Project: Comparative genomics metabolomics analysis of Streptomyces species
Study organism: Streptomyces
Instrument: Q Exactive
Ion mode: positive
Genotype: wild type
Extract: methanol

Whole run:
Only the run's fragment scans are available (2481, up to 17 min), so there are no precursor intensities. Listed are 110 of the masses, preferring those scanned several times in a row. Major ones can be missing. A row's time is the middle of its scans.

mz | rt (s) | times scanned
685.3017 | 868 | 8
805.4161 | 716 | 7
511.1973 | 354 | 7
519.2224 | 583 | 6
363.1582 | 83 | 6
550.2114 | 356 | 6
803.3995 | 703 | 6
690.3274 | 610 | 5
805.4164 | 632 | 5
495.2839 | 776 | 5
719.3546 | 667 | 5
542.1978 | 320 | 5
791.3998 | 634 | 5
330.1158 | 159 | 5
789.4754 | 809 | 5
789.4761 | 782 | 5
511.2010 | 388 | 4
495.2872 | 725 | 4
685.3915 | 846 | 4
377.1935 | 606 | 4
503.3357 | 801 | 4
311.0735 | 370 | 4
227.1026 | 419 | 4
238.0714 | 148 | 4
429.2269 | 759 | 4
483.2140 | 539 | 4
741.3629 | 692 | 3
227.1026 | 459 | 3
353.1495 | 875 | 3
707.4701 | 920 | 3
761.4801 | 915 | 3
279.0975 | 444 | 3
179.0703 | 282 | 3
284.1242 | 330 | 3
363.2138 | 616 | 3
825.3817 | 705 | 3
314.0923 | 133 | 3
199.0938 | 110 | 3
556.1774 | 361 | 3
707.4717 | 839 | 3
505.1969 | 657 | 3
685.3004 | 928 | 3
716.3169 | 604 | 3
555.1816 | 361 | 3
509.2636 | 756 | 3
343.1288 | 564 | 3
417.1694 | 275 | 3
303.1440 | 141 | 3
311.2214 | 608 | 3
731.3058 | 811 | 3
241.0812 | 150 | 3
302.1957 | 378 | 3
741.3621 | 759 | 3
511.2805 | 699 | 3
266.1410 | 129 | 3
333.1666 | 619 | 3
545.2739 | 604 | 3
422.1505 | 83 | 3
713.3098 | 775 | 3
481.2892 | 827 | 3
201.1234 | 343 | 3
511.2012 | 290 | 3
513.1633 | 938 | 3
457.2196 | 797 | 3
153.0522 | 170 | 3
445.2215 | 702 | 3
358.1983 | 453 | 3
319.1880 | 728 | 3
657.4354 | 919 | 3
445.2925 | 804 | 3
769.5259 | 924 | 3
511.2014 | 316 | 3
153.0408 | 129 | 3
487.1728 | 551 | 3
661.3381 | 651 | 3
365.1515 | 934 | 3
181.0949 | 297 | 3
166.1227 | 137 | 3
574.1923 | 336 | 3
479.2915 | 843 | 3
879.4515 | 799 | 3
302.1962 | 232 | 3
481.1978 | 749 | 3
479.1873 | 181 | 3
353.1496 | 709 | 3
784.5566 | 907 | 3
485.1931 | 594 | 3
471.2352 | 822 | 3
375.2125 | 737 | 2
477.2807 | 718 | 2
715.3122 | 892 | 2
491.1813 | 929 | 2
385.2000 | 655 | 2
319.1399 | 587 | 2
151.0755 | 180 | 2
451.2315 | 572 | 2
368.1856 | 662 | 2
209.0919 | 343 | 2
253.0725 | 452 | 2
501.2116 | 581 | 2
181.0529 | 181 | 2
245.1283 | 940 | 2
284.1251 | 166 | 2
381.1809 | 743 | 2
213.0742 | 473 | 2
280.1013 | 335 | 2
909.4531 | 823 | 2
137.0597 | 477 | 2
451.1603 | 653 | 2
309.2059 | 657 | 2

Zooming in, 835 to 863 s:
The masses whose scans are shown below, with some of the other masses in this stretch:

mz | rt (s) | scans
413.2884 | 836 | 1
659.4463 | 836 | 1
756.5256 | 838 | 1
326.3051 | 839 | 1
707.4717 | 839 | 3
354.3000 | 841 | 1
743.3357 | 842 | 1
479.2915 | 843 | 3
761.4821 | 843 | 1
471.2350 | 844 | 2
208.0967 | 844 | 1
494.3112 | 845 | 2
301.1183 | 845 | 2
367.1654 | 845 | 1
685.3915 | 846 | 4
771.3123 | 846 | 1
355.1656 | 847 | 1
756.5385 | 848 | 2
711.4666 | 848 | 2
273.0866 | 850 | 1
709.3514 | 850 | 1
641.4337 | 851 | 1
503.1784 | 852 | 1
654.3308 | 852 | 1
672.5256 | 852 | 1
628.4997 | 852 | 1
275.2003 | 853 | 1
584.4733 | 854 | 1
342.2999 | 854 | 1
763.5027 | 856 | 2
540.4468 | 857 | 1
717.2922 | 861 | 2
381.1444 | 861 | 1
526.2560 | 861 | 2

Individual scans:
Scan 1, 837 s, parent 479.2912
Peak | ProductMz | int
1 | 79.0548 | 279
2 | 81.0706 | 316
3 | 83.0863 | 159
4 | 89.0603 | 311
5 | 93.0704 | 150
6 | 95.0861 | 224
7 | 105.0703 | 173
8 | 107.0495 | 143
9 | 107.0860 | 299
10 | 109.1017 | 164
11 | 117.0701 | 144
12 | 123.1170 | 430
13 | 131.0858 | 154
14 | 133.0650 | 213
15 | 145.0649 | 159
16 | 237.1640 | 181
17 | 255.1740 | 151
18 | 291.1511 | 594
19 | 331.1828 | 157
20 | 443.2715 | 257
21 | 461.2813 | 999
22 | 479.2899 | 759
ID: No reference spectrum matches. No formula scored well. Precursor loses H2O to 461.2813, 2 H2O to 443.2715. Fragments with one fitting formula: 131.0858 C10H11+, 123.1170 C9H15+, 117.0701 C9H9+, 109.1017 C8H13+, 107.0860 C8H11+, 107.0495 C7H7O+, 105.0703 C8H9+, 95.0861 C7H11+, 93.0704 C7H9+, 89.0603 C4H9O2+. Commonly read as 89.0603 (polyethylene glycol unit), though other structures fit.

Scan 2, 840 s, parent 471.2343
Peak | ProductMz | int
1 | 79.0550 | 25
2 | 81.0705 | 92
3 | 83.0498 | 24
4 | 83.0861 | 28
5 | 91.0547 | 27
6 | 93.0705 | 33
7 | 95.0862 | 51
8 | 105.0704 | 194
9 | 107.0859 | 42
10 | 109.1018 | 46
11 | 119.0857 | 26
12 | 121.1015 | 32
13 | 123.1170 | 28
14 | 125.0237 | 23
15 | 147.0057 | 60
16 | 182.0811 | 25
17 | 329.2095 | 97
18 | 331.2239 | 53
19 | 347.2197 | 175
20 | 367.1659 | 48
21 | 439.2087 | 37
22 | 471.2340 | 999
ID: Likely formula C25H36O7 ([M+Na]+, ion C25H36NaO7+).
Peaks:
  471.2340: C25H36NaO7+ (precursor)
  439.2087: C24H32NaO6+ (loss of CH4O)
  347.2197: C19H32NaO4+
  331.2239: C19H32NaO3+
  329.2095: C19H30NaO3+
  147.0057: C6H4NaO3+
  125.0237: C6H5O3+
  123.1170: C9H15+
  121.1015: C9H13+
  119.0857: C9H11+
  109.1018: C8H13+
  107.0859: C8H11+
  105.0704: C8H9+
  95.0862: C7H11+
  93.0705: C7H9+
  91.0547: C7H7+
  83.0861: C6H11+
  83.0498: C5H7O+
  81.0705: C6H9+
  79.0550: C6H7+

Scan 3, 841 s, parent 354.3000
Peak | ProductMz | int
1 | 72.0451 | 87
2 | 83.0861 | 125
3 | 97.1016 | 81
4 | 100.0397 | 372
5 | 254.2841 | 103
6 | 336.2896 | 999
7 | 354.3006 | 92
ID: Likely formula C21H39NO3 ([M+H]+, ion C21H40NO3+). Likely class: Fatty Acyls.
Ranked candidates for C21H39NO3 [M+H]+:
  CCCCCCCCC=CCCCCCCCNC(=O)CCC(=O)O (in silico) (0.20)
  something else (0.80)
Peaks:
  354.3006: C21H40NO3+ (precursor)
  336.2896: C21H38NO2+ (loss of H2O)
  254.2841: C17H36N+
  100.0397: C4H6NO2+
  97.1016: C7H13+
  83.0861: C6H11+
  72.0451: C3H6NO+

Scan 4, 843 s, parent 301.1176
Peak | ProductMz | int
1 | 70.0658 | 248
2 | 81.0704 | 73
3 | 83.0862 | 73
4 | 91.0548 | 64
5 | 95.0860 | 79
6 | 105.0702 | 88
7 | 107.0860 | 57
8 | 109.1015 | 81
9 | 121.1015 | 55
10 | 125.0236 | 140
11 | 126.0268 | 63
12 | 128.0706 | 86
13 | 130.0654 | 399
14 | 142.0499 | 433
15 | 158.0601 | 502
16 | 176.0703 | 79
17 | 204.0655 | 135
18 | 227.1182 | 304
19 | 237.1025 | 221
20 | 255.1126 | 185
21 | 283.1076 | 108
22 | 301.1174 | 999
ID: Likely formula C16H16N2O4 ([M+H]+, ion C16H17N2O4+).
Peaks:
  301.1174: C16H17N2O4+ (precursor)
  283.1076: C16H15N2O3+ (loss of H2O)
  255.1126: C15H15N2O2+ (loss of CH2O2)
  237.1025: C15H13N2O+ (loss of CH2O2 + H2O)
  227.1182: C14H15N2O+ (loss of C2H2O3)
  204.0655: C11H10NO3+ (loss of C5H7NO)
  176.0703: C10H10NO2+
  158.0601: C10H8NO+
  142.0499: C6H8NO3+
  130.0654: C9H8N+
  128.0706: C6H10NO2+
  125.0236: C6H5O3+
  121.1015: C9H13+
  109.1015: C8H13+
  107.0860: C8H11+
  105.0702: C8H9+
  95.0860: C7H11+
  91.0548: C7H7+
  83.0862: C6H11+
  81.0704: C6H9+
  70.0658: C4H8N+

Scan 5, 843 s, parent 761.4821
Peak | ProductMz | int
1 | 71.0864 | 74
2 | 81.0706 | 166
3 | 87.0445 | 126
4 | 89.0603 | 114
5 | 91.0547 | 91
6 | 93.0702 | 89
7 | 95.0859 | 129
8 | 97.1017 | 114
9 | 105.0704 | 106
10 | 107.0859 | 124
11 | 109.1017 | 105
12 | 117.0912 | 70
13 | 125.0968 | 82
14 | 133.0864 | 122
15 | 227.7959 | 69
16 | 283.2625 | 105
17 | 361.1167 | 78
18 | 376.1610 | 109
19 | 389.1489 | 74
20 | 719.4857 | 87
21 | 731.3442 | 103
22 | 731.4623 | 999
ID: Composition C41H70NaO11+; not identified further. This scan alone may not settle the call.

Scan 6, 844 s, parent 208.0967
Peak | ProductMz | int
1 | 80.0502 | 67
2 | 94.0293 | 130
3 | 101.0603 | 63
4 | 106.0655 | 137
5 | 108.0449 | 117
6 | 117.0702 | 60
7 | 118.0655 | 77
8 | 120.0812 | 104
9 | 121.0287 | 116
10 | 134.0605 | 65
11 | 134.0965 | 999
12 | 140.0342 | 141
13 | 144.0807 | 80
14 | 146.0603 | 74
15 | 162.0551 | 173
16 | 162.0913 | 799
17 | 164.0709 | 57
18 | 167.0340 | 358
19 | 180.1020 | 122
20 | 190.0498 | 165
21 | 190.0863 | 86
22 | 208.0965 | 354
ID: Composition C11H14NO3+; not identified further.
Ranked candidates for C11H13NO3 [M+H]+:
  CC(C)C1C(=O)OCc2ccc(C=O)n21 (0.12)
  something else (0.88)
Peaks:
  208.0965: C11H14NO3+ (precursor)
  190.0863: C11H12NO2+ (loss of H2O)
  180.1020: C10H14NO2+ (loss of CO)
  164.0709: C9H10NO2+ (loss of C2H4O)
  162.0913: C10H12NO+ (loss of CH2O2)
  162.0551: C9H8NO2+ (loss of C2H6O)
  146.0603: C9H8NO+ (loss of C2H6O2)
  144.0807: C10H10N+ (loss of CH2O2 + H2O)
  140.0342: C6H6NO3+ (loss of C5H8)
  134.0965: C9H12N+ (loss of C2H2O3)
  134.0605: C8H8NO+ (loss of C3H6O2)
  121.0287: C7H5O2+ (loss of C4H9NO)
  120.0812: C8H10N+ (loss of C3H4O3)
  118.0655: C8H8N+ (loss of C3H6O3)
  117.0702: C9H9+ (loss of C2H5NO3)
  108.0449: C6H6NO+
  106.0655: C7H8N+
  101.0603: C5H9O2+
  94.0293: C5H4NO+
  80.0502: C5H6N+

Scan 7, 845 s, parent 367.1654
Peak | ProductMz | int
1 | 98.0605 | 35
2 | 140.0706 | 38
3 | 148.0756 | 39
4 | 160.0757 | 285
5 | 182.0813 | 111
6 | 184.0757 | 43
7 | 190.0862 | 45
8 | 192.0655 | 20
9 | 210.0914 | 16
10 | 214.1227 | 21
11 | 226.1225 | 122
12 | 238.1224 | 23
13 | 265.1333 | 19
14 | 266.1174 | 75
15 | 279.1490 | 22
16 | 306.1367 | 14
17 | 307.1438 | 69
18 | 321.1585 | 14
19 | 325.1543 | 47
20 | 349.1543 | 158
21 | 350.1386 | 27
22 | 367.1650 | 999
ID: Composition C21H23N2O4+; not identified further.
Peaks:
  367.1650: C21H23N2O4+ (precursor)
  350.1386: C21H20NO4+ (loss of NH3)
  349.1543: C21H21N2O3+ (loss of H2O)
  325.1543: C19H21N2O3+ (loss of C2H2O)
  307.1438: C19H19N2O2+ (loss of C2H4O2)
  279.1490: C18H19N2O+ (loss of C3H4O3)
  266.1174: C17H16NO2+
  265.1333: C17H17N2O+
  238.1224: C16H16NO+
  226.1225: C15H16NO+
  214.1227: C14H16NO+
  210.0914: C14H12NO+
  192.0655: C10H10NO3+
  190.0862: C11H12NO2+
  184.0757: C12H10NO+
  182.0813: C9H12NO3+
  160.0757: C10H10NO+
  148.0756: C9H10NO+
  140.0706: C7H10NO2+
  98.0605: C5H8NO+

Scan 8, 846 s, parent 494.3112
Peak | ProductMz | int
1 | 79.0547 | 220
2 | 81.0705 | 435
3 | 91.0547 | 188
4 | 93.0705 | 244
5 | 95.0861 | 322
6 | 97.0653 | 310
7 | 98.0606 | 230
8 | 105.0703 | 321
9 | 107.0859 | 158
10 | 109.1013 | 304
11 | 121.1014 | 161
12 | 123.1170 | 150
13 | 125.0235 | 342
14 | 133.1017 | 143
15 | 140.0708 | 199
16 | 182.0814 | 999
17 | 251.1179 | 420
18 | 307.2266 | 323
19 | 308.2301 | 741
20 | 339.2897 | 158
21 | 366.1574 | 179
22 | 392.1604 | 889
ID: Best ion formula, uncertain: C27H44NO7+.
Peaks:
  339.2897: C21H39O3+
  307.2266: C19H31O3+
  182.0814: C9H12NO3+
  140.0708: C7H10NO2+
  133.1017: C10H13+
  125.0235: C6H5O3+
  123.1170: C9H15+
  121.1014: C9H13+
  109.1013: C8H13+
  107.0859: C8H11+
  105.0703: C8H9+
  98.0606: C5H8NO+
  97.0653: C6H9O+
  95.0861: C7H11+
  93.0705: C7H9+
  91.0547: C7H7+
  81.0705: C6H9+
  79.0547: C6H7+

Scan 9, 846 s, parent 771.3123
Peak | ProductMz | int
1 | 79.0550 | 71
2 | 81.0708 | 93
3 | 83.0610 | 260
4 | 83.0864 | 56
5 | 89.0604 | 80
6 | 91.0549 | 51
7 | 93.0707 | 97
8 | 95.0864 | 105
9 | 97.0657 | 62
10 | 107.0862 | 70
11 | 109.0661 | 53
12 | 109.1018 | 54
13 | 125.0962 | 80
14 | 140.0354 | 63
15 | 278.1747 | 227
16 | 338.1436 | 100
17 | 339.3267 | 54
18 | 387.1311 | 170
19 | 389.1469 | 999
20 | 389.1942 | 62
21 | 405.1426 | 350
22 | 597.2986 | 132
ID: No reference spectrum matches. No formula scored well. Fragments with one fitting formula: 125.0962 C8H13O+, 109.1018 C8H13+, 107.0862 C8H11+, 83.0610 C4H7N2+.

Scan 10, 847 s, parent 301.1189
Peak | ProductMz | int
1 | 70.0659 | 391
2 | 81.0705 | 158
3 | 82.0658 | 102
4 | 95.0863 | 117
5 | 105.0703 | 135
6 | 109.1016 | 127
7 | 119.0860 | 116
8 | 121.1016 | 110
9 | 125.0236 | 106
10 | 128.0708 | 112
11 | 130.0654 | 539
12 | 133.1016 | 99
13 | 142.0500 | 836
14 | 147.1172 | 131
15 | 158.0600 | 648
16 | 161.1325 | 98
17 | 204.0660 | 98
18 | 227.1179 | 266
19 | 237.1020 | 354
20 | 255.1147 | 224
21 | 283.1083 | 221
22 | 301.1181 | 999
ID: Likely formula C16H16N2O4 ([M+H]+, ion C16H17N2O4+).
Peaks:
  301.1181: C16H17N2O4+ (precursor)
  283.1083: C16H15N2O3+ (loss of H2O)
  237.1020: C15H13N2O+ (loss of CH2O2 + H2O)
  227.1179: C14H15N2O+ (loss of C2H2O3)
  204.0660: C11H10NO3+ (loss of C5H7NO)
  158.0600: C10H8NO+
  142.0500: C6H8NO3+
  133.1016: C10H13+
  130.0654: C9H8N+
  128.0708: C6H10NO2+
  125.0236: C6H5O3+
  121.1016: C9H13+
  119.0860: C9H11+
  109.1016: C8H13+
  105.0703: C8H9+
  95.0863: C7H11+
  82.0658: C5H8N+
  81.0705: C6H9+
  70.0659: C4H8N+

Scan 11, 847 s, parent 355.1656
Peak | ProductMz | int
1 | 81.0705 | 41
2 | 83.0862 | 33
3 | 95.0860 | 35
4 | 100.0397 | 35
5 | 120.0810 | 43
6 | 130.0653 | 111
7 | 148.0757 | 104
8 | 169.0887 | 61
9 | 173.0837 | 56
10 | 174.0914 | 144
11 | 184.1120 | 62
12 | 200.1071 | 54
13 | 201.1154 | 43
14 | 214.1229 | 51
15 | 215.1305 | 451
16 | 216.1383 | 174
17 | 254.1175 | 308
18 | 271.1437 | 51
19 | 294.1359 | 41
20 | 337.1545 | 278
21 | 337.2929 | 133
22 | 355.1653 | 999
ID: Tentatively Asperorydine H, CNc1cccc2c1C(=O)C1C3C(O)=C(C(C)=O)C(=O)N3C(C)(C)C1C2 (C20H22N2O4, [M+H]+).
Ranked candidates for C20H22N2O4 [M+H]+:
  Asperorydine H, CNc1cccc2c1C(=O)C1C3C(O)=C(C(C)=O)C(=O)N3C(C)(C)C1C2 (0.64)
  something else (0.36)
Peaks:
  355.1653: C20H23N2O4+ (precursor)
  337.1545: C20H21N2O3+ (loss of H2O)
  271.1437: C16H19N2O2+ (loss of C4H4O2)
  254.1175: C16H16NO2+
  216.1383: C14H18NO+
  215.1305: C14H17NO+•
  214.1229: C14H16NO+
  200.1071: C13H14NO+
  184.1120: C13H14N+
  174.0914: C11H12NO+
  173.0837: C11H11NO+•
  169.0887: C12H11N+•
  148.0757: C9H10NO+
  130.0653: C9H8N+
  120.0810: C8H10N+
  100.0397: C4H6NO2+
  95.0860: C7H11+
  83.0862: C6H11+
  81.0705: C6H9+

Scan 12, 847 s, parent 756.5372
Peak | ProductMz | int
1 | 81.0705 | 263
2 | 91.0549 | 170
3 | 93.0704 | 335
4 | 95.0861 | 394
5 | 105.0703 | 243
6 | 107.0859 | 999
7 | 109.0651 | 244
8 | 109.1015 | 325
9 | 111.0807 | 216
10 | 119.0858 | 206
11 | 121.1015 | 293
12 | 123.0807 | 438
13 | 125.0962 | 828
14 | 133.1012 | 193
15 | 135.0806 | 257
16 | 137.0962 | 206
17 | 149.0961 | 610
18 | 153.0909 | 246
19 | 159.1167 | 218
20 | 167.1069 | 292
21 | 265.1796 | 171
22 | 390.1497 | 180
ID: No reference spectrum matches. Formula candidates: C52H70NO3+ 0.09. Fragments with one fitting formula: 167.1069 C10H15O2+, 159.1167 C12H15+, 149.0961 C10H13O+, 137.0962 C9H13O+, 135.0806 C9H11O+, 133.1012 C10H13+, 125.0962 C8H13O+, 123.0807 C8H11O+, 121.1015 C9H13+, 119.0858 C9H11+, 111.0807 C7H11O+, 109.1015 C8H13+, 109.0651 C7H9O+, 107.0859 C8H11+, 105.0703 C8H9+, 95.0861 C7H11+, 93.0704 C7H9+, 91.0549 C7H7+, 81.0705 C6H9+. Commonly read as 91.0549 (benzyl or tropylium), though other structures fit.

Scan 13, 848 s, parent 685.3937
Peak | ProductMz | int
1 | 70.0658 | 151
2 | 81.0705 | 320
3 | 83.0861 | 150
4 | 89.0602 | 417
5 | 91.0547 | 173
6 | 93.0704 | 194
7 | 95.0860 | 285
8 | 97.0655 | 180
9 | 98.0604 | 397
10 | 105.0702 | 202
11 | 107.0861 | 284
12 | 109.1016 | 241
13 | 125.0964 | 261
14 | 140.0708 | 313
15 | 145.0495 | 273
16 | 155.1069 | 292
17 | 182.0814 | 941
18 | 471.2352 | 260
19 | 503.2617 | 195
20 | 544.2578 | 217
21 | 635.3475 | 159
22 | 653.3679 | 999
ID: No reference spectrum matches. No formula scored well. Precursor loses CH4O to 653.3679. Fragments with one fitting formula: 155.1069 C9H15O2+, 145.0495 C6H9O4+, 140.0708 C7H10NO2+, 125.0964 C8H13O+, 109.1016 C8H13+, 107.0861 C8H11+, 105.0702 C8H9+, 98.0604 C5H8NO+, 95.0860 C7H11+, 93.0704 C7H9+, 91.0547 C7H7+, 89.0602 C4H9O2+, 83.0861 C6H11+. Commonly read as 91.0547 (benzyl or tropylium), 89.0602 (polyethylene glycol unit), though other structures fit.

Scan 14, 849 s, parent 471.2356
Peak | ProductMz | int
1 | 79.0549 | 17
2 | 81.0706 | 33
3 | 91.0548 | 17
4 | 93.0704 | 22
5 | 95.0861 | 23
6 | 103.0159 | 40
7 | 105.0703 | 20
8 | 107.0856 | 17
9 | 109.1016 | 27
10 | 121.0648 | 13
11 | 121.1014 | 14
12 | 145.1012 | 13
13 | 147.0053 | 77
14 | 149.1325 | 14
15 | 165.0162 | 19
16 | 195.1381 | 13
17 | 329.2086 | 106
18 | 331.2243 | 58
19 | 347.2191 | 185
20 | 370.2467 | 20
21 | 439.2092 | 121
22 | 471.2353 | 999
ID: Likely formula C25H36O7 ([M+Na]+, ion C25H36NaO7+).
Peaks:
  471.2353: C25H36NaO7+ (precursor)
  439.2092: C24H32NaO6+ (loss of CH4O)
  347.2191: C19H32NaO4+
  331.2243: C19H32NaO3+
  329.2086: C19H30NaO3+
  195.1381: C12H19O2+
  165.0162: C6H6NaO4+
  149.1325: C11H17+
  147.0053: C6H4NaO3+
  145.1012: C11H13+
  121.1014: C9H13+
  121.0648: C8H9O+
  109.1016: C8H13+
  107.0856: C8H11+
  105.0703: C8H9+
  103.0159: C5H4NaO+
  95.0861: C7H11+
  93.0704: C7H9+
  91.0548: C7H7+
  81.0706: C6H9+
  79.0549: C6H7+

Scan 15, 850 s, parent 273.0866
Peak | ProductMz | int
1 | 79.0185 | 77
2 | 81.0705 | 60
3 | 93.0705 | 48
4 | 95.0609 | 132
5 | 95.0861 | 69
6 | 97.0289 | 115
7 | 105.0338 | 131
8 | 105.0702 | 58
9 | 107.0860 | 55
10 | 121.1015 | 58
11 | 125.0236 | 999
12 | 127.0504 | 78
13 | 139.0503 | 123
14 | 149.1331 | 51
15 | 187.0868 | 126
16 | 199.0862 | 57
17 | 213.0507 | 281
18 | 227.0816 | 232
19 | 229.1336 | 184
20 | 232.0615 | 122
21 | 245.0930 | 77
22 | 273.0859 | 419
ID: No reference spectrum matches. Formula candidates: C14H13N2O4+ 0.83. The first would be C14H12N2O4 as [M+H]+. Assuming C14H13N2O4+: fragments: 245.0930 C13H13N2O3+, 232.0615 C12H10NO4+, 227.0816 C13H11N2O2+, 199.0862 C12H11N2O+, 187.0868 C11H11N2O+, 139.0503 C6H7N2O2+, 127.0504 C5H7N2O2+, 125.0236 C6H5O3+, 105.0702 C8H9+, 105.0338 C7H5O+, 97.0289 C5H5O2+, 95.0609 C5H7N2+, 93.0705 C7H9+, 81.0705 C6H9+, 79.0185 C5H3O+. Precursor loses CH2O2 to 227.0816, C3H2O3 to 187.0868.

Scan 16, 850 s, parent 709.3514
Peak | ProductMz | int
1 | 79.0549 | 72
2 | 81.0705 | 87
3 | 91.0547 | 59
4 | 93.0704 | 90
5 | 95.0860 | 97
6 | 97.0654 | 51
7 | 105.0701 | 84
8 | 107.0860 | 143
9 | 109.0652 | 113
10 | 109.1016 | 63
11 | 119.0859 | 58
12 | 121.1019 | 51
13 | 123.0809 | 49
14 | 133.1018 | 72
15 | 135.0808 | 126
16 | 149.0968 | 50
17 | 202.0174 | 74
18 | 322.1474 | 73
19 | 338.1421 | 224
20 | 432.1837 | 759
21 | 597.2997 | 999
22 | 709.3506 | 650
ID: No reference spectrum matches. No formula scored well. Fragments with one fitting formula: 135.0808 C9H11O+, 133.1018 C10H13+, 119.0859 C9H11+, 109.1016 C8H13+, 109.0652 C7H9O+, 107.0860 C8H11+, 105.0701 C8H9+, 97.0654 C6H9O+, 95.0860 C7H11+, 93.0704 C7H9+, 91.0547 C7H7+.

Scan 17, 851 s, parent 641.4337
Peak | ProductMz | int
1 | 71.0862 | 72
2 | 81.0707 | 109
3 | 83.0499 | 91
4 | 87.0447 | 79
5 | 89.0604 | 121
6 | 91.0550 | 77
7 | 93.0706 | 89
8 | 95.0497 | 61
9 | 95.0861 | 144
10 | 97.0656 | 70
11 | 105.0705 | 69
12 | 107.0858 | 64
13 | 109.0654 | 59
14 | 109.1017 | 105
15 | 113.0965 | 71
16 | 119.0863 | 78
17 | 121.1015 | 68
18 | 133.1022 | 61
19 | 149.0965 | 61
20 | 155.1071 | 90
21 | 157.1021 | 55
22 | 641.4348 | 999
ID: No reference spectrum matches. No formula scored well. Fragments with one fitting formula: 155.1071 C9H15O2+, 149.0965 C10H13O+, 121.1015 C9H13+, 113.0965 C7H13O+, 109.1017 C8H13+, 109.0654 C7H9O+, 107.0858 C8H11+, 105.0705 C8H9+, 95.0861 C7H11+, 95.0497 C6H7O+.

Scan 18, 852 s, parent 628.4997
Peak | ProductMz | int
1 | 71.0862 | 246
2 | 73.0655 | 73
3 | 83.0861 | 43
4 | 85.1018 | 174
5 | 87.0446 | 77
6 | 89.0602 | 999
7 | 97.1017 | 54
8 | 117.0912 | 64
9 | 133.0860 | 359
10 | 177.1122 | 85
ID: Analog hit: Polidocanol | CCCCCCCCCCCCOCCOCCOCCOCCOCCOCCOCCOCCOCCO | [M+NH4]+ | delta +28.0313 | +C2H4. So [M+NH4]+ of C32H66O10. Suggests C2H4 more (chain two carbons longer, or two methyls).
Peaks:
  177.1122: C8H17O4+
  133.0860: C6H13O3+
  117.0912: C6H13O2+
  97.1017: C7H13+
  89.0602: C4H9O2+
  87.0446: C4H7O2+
  85.1018: C6H13+
  83.0861: C6H11+
  73.0655: C4H9O+
  71.0862: C5H11+

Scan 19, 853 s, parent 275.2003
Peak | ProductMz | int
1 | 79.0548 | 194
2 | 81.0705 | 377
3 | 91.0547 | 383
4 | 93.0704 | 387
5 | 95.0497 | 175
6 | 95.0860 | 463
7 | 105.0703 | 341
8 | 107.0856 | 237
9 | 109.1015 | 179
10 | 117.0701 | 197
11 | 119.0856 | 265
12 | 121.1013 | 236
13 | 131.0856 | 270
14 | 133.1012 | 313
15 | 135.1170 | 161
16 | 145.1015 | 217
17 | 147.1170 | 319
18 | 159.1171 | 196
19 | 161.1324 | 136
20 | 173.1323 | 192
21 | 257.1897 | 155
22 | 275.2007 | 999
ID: Composition C18H27O2+; not identified further. Likely class: Fatty Acyls.
Peaks:
  275.2007: C18H27O2+ (precursor)
  257.1897: C18H25O+ (loss of H2O)
  173.1323: C13H17+
  161.1324: C12H17+
  159.1171: C12H15+
  147.1170: C11H15+
  145.1015: C11H13+
  135.1170: C10H15+
  133.1012: C10H13+
  131.0856: C10H11+
  121.1013: C9H13+
  119.0856: C9H11+
  117.0701: C9H9+
  109.1015: C8H13+
  107.0856: C8H11+
  105.0703: C8H9+
  95.0860: C7H11+
  95.0497: C6H7O+
  93.0704: C7H9+
  91.0547: C7H7+
  81.0705: C6H9+
  79.0548: C6H7+

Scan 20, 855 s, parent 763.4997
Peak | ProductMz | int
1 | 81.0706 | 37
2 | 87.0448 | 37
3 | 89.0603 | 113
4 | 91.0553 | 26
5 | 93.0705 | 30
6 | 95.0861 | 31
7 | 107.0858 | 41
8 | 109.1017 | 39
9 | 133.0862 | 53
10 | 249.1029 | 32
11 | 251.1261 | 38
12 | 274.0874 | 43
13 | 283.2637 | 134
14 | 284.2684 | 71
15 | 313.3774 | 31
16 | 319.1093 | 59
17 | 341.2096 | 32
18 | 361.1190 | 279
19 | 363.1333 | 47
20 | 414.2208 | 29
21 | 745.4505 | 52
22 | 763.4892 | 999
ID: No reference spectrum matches. No formula scored well. Fragments with one fitting formula: 133.0862 C6H13O3+, 109.1017 C8H13+, 107.0858 C8H11+, 95.0861 C7H11+, 93.0705 C7H9+, 89.0603 C4H9O2+. Commonly read as 133.0862 (polyethylene glycol unit), 89.0603 (polyethylene glycol unit), though other structures fit.

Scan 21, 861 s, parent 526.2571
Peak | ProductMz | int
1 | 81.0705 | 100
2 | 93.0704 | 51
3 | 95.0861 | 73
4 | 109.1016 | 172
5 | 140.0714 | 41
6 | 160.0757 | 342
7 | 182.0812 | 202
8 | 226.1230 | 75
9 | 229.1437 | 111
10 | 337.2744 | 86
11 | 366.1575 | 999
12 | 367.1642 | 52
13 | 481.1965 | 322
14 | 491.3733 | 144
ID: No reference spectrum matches. No formula scored well. Fragments with one fitting formula: 109.1016 C8H13+, 95.0861 C7H11+, 93.0704 C7H9+, 81.0705 C6H9+.

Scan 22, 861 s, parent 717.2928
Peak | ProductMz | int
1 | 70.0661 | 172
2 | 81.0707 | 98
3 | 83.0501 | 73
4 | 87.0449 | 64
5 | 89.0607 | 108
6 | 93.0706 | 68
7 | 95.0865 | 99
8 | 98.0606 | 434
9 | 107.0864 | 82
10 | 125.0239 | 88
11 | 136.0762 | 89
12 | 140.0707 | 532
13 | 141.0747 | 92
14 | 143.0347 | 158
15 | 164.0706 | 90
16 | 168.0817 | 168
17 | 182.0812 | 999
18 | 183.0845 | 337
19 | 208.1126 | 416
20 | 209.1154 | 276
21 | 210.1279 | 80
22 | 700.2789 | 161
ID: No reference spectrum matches. No formula scored well. Fragments with one fitting formula: 140.0707 C7H10NO2+, 136.0762 C8H10NO+, 125.0239 C6H5O3+, 98.0606 C5H8NO+.

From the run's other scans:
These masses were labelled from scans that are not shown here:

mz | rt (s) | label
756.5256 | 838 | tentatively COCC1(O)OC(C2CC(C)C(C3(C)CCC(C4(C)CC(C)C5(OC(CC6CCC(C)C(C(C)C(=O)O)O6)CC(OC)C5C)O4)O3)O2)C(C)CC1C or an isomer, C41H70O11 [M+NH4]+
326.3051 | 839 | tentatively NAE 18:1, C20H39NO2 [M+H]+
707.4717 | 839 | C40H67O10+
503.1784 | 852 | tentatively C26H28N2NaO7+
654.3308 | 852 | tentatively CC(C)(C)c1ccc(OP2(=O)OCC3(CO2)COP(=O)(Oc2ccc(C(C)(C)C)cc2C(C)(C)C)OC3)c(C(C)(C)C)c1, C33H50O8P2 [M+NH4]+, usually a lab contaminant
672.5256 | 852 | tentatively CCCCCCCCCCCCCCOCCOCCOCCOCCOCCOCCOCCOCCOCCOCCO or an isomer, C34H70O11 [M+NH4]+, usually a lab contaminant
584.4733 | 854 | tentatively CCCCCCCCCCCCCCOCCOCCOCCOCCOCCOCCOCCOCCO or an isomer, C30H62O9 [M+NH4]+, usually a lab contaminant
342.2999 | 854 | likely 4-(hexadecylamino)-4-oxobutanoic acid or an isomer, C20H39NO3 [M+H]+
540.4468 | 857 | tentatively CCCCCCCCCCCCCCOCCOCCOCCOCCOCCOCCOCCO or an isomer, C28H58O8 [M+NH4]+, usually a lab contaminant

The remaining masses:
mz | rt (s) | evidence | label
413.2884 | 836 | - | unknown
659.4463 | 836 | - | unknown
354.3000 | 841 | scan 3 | probably C21H39NO3 [M+H]+
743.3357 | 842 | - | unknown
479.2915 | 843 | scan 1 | unknown
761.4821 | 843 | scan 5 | probably C41H70NaO11+
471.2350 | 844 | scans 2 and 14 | probably C25H36O7 [M+Na]+
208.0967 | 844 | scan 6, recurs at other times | C11H14NO3+ (perhaps background, or a peak's tail)
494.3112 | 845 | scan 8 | tentatively C27H44NO7+
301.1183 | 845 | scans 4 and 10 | probably C16H16N2O4 [M+H]+
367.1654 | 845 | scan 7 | C21H23N2O4+
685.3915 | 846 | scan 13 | unknown
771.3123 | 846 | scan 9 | unknown
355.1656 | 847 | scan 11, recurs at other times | tentatively Asperorydine H, C20H22N2O4 [M+H]+ (perhaps background, or a peak's tail)
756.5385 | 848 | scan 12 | unknown
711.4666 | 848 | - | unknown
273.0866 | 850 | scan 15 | unknown
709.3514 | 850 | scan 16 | unknown
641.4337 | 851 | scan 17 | unknown
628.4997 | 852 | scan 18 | probably C32H66O10 [M+NH4]+
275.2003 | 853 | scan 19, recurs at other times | C18H27O2+ (perhaps background, or a peak's tail)
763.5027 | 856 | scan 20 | unknown
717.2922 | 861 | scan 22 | unknown
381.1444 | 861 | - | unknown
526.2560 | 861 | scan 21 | unknown